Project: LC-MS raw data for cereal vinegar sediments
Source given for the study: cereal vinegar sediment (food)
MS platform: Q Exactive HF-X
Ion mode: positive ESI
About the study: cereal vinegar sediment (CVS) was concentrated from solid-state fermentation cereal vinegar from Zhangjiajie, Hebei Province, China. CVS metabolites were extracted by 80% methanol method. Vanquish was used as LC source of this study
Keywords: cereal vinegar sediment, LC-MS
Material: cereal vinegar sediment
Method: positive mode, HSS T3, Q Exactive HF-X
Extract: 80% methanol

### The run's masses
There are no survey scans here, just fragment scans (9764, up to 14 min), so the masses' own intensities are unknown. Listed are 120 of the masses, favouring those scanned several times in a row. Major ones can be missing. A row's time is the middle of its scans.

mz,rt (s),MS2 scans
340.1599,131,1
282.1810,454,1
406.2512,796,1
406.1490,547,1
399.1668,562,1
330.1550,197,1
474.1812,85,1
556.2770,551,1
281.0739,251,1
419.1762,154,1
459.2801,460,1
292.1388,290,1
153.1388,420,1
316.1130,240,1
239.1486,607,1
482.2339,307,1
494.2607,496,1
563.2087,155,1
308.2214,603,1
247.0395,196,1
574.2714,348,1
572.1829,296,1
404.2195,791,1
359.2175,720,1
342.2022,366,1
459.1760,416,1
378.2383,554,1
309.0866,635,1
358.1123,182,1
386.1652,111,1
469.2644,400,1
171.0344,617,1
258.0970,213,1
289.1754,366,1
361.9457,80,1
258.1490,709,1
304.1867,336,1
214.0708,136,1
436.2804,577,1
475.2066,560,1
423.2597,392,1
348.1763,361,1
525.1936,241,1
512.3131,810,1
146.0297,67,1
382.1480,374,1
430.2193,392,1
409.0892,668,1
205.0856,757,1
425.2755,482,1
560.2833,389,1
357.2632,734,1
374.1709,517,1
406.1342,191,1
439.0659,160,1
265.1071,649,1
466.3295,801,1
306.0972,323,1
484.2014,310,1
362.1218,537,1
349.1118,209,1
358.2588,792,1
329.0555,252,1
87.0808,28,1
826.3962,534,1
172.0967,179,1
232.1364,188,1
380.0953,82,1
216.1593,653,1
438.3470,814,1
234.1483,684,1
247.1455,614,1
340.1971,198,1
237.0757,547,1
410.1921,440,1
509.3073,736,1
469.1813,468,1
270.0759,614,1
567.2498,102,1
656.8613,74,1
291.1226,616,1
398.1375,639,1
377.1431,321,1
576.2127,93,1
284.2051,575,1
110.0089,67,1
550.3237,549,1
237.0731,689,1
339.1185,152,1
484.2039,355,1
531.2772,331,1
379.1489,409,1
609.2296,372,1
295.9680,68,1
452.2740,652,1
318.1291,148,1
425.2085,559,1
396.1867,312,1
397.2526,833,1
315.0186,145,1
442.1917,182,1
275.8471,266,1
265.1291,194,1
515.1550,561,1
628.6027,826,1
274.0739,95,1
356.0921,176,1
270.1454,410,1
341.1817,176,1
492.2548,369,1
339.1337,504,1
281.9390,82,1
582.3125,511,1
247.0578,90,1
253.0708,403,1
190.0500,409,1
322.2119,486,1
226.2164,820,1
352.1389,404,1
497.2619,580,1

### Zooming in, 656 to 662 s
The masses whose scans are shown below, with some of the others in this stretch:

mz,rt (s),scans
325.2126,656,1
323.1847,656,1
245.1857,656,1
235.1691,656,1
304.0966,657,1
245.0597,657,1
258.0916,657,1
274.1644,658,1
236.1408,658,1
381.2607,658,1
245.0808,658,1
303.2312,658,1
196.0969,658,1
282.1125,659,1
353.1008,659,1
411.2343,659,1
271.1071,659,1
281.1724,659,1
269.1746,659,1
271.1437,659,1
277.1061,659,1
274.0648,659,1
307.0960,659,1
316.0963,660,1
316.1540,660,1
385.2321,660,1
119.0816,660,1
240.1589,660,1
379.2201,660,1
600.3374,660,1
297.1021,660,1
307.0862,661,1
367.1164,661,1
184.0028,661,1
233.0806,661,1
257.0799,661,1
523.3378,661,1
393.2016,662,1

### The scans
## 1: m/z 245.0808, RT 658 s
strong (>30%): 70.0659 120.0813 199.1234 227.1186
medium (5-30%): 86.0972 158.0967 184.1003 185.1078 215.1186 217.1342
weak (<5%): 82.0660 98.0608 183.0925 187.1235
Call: Small ions: 86.0972 C5H12N+, 70.0659 C4H8N+.

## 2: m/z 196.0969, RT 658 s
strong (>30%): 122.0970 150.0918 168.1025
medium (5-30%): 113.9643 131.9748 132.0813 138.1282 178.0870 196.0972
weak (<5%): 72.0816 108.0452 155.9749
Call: Tentatively 2-(2-formylpyrrol-1-yl)-3-methylbutanoic acid, CC(C)C(C(=O)O)n1cccc1C=O (C10H13NO3, [M+H]+). (p = 0.53).
Annotated peaks:
  m/z 72.0816 C4H10N+
  m/z 108.0452 C6H6NO+
  m/z 122.0970 C8H12N+
  m/z 132.0813 C9H10N+
  m/z 150.0918 C9H12NO+
  m/z 168.1025 C9H14NO2+
  m/z 178.0870 C10H12NO2+
  m/z 196.0972 C10H14NO3+ precursor
Candidates for C10H13NO3 [M+H]+, with the chance of each:
  2-(2-formylpyrrol-1-yl)-3-methylbutanoic acid, CC(C)C(C(=O)O)n1cccc1C=O: 0.53
  5-formyl-4-(2-methylpropyl)-1H-pyrrole-3-carboxylic acid, CC(C)Cc1c(C(=O)O)c[nH]c1C=O: 0.04
  3-tert-butyl-4-formyl-1H-pyrrole-2-carboxylic acid, CC(C)(C)c1c(C=O)c[nH]c1C(=O)O: 0.03
  something else: 0.40

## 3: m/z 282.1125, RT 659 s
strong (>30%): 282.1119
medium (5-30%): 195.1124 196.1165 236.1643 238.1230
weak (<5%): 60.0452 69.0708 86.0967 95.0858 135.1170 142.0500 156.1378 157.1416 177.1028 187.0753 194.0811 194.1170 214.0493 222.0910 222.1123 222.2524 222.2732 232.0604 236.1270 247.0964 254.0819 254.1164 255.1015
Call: Losses from the precursor: C2H4 to 254.0819, CO2 to 238.1230. Small ions: 95.0858 C7H11+, 86.0967 C5H12N+, 60.0452 C2H6NO+.

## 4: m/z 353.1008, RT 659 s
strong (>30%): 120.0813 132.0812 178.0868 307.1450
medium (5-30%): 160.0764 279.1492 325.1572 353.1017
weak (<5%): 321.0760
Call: Formula candidates: C12H21N2O8S+ 0.19. Small ions: 132.0812 C9H10N+, 120.0813 C8H10N+.

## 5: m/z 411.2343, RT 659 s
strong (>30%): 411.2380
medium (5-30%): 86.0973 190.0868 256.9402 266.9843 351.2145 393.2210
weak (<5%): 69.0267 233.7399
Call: Losses from the precursor: C2H4O2 to 351.2145. Small ions: 86.0973 C5H12N+.

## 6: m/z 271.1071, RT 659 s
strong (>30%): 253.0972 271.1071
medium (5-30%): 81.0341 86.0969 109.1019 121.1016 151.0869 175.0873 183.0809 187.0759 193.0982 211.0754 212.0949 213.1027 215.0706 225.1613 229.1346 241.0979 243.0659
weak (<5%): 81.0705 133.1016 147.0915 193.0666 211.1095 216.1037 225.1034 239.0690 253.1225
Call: Probably not a sample metabolite as such: calcium adduct ion, CaC9H19N4O3+. (p = 0.57)

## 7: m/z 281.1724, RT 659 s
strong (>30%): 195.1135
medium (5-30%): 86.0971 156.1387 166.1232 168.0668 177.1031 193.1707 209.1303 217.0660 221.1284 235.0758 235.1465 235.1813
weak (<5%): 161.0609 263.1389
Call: Best ion formula, uncertain: C14H26NaO4+. The call may need more than this one scan.

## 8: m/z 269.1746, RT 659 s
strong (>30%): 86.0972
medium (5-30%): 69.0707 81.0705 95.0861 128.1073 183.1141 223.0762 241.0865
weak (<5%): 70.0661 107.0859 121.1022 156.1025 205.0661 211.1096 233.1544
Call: Small ions: 95.0861 C7H11+, 86.0972 C5H12N+, 81.0705 C6H9+, 69.0707 C5H9+.

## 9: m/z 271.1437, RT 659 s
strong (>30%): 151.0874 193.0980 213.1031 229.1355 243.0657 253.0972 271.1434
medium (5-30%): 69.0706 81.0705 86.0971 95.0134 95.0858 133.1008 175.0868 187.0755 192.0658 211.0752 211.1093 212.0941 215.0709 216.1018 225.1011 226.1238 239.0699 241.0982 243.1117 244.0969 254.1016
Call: Best ion formula, uncertain: C16H19N2O2+. Another ion of the same compound would help confirm this.

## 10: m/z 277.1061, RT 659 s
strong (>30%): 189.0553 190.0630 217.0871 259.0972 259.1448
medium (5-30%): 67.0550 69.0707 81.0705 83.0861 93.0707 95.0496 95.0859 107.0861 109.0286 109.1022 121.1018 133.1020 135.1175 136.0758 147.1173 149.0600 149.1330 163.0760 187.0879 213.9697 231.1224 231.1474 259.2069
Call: Likely formula C15H16O5 ([M+H]+, ion C15H17O5+). (p = 0.94).
Annotated peaks:
  m/z 67.0550 C5H7+
  m/z 69.0707 C5H9+
  m/z 81.0705 C6H9+
  m/z 83.0861 C6H11+
  m/z 93.0707 C7H9+
  m/z 95.0496 C6H7O+
  m/z 95.0859 C7H11+
  m/z 107.0861 C8H11+
  m/z 109.0286 C6H5O2+
  m/z 109.1022 C8H13+
  m/z 121.1018 C9H13+
  m/z 133.1020 C10H13+
  m/z 147.1173 C11H15+
  m/z 149.0600 C9H9O2+
  m/z 163.0760 C10H11O2+
  m/z 189.0553 C11H9O3+
  m/z 190.0630 C11H10O3+•
  m/z 217.0871 C13H13O3+
  m/z 259.0972 C15H15O4+

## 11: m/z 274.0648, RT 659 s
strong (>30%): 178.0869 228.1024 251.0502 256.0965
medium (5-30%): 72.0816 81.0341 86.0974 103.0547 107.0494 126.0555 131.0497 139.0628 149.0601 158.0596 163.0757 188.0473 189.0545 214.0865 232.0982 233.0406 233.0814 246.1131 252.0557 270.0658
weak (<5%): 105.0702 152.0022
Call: Small ions: 107.0494 C7H7O+, 103.0547 C8H7+, 81.0341 C5H5O+, 72.0816 C4H10N+.

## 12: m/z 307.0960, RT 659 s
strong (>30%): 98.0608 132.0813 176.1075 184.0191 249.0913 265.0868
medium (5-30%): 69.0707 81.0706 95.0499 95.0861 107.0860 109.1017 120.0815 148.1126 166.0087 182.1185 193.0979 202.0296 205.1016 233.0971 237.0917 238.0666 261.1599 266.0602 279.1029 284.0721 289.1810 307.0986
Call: Best ion formula, uncertain: C11H19N2O6S+. The call may need more than this one scan. (p = 0.54).
Annotated peaks:
  m/z 69.0707 C5H9+
  m/z 81.0706 C6H9+
  m/z 95.0499 C6H7O+
  m/z 95.0861 C7H11+
  m/z 98.0608 C5H8NO+
  m/z 107.0860 C8H11+
  m/z 109.1017 C8H13+
  m/z 120.0815 C8H10N+
  m/z 132.0813 C9H10N+
  m/z 148.1126 C10H14N+
  m/z 166.0087 C8H6O2S+•
  m/z 182.1185 C10H16NO2+
  m/z 184.0191 C8H8O3S+•
  m/z 193.0979 C10H13N2O2+
  m/z 202.0296 C8H10O4S+•
  m/z 205.1016 C8H17N2O2S+
  m/z 233.0971 C9H17N2O3S+
  m/z 237.0917 C8H17N2O4S+
  m/z 249.0913 C9H17N2O4S+
  m/z 265.0868 C9H17N2O5S+
  m/z 279.1029 C10H19N2O5S+
  m/z 307.0986 C11H19N2O6S+ precursor
Candidates for C11H18N2O6S [M+H]+, with the chance of each:
  CSCCC(NC(C)=O)C(=O)NC(CC(=O)O)C(=O)O (in silico): 0.10
  something else: 0.90

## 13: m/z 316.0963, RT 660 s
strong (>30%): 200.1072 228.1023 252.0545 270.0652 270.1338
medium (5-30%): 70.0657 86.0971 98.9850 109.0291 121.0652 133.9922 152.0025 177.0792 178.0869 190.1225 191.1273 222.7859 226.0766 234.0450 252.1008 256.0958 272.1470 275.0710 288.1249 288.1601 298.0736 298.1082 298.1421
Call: Reads as metal adduct ion. (p = 0.55)

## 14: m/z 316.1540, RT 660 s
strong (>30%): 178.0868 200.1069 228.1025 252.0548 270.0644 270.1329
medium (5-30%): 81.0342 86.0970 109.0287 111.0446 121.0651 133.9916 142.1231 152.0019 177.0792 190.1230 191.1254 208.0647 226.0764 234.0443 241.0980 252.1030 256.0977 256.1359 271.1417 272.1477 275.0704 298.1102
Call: Likely formula C18H21NO4 ([M+H]+, ion C18H22NO4+).

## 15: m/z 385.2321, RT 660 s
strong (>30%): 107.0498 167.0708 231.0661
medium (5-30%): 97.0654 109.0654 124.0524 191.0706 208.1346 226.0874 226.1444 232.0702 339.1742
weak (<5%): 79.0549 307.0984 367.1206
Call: Small ions: 109.0654 C7H9O+, 107.0498 C7H7O+, 97.0654 C6H9O+.

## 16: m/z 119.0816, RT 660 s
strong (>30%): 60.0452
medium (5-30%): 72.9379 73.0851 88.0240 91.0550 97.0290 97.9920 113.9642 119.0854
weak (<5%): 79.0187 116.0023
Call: Best ion formula, uncertain: C4H11N2O2+. Another ion of the same compound would help confirm this. (p = 0.83).
Annotated peaks:
  m/z 60.0452 C2H6NO+

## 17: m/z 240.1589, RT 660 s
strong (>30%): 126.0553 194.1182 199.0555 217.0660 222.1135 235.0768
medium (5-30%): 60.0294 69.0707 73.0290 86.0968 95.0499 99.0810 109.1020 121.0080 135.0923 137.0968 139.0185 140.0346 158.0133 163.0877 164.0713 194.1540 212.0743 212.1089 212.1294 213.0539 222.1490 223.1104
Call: Best ion formula, uncertain: C13H22NO3+.

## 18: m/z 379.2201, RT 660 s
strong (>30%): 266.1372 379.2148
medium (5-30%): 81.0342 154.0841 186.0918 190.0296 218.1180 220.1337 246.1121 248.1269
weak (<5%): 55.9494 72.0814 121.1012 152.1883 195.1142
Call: Small ions: 121.1012 C9H13+, 81.0342 C5H5O+.

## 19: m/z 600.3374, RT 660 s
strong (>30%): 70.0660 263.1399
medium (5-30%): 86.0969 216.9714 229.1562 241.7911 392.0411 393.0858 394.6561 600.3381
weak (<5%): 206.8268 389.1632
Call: Best ion formula, uncertain: C31H46N5O7+. (p = 0.66).
Annotated peaks:
  m/z 70.0660 C4H8N+
  m/z 86.0969 C5H12N+
  m/z 229.1562 C11H21N2O3+
  m/z 263.1399 C14H19N2O3+
  m/z 600.3381 C31H46N5O7+ precursor

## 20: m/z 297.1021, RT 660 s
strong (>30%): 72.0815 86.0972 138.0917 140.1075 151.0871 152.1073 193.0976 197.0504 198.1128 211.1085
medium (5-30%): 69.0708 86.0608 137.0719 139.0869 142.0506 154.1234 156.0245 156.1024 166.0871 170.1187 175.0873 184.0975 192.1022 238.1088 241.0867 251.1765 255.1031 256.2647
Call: Formula candidates: C12H17N4O3S+ 0.12. Small ions: 170.1187 C9H16NO2+, 156.1024 C8H14NO2+, 154.1234 C9H16NO+, 152.1073 C9H14NO+, 151.0871 C8H11N2O+, 142.0506 C6H8NO3+, 140.1075 C8H14NO+, 139.0869 C7H11N2O+, 138.0917 C8H12NO+, 137.0719 C7H9N2O+, 86.0972 C5H12N+, 86.0608 C4H8NO+, 72.0815 C4H10N+, 69.0708 C5H9+.

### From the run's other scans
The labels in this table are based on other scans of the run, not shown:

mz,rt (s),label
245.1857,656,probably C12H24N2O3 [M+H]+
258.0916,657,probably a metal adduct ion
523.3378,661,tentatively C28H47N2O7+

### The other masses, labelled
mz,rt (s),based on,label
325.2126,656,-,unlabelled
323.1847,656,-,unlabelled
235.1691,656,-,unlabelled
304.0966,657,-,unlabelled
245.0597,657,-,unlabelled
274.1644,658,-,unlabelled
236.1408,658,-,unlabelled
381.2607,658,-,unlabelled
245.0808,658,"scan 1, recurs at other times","unlabelled (perhaps background, or a peak's tail)"
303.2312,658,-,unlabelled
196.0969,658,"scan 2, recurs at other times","tentatively 2-(2-formylpyrrol-1-yl)-3-methylbutanoic acid, C10H13NO3 [M+H]+ (perhaps background, or a peak's tail)"
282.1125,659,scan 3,unlabelled
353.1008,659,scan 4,unlabelled
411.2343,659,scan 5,unlabelled
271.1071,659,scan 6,probably a calcium adduct ion
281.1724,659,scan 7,tentatively C14H26NaO4+
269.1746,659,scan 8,unlabelled
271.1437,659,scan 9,tentatively C16H19N2O2+
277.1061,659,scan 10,probably C15H16O5 [M+H]+
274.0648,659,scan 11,unlabelled
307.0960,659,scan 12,tentatively C11H19N2O6S+
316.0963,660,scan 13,probably a metal adduct ion
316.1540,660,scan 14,probably C18H21NO4 [M+H]+
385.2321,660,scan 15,unlabelled
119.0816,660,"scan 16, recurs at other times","tentatively C4H11N2O2+ (perhaps background, or a peak's tail)"
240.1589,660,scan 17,tentatively C13H22NO3+
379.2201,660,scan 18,unlabelled
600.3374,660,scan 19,tentatively C31H46N5O7+
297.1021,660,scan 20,unlabelled
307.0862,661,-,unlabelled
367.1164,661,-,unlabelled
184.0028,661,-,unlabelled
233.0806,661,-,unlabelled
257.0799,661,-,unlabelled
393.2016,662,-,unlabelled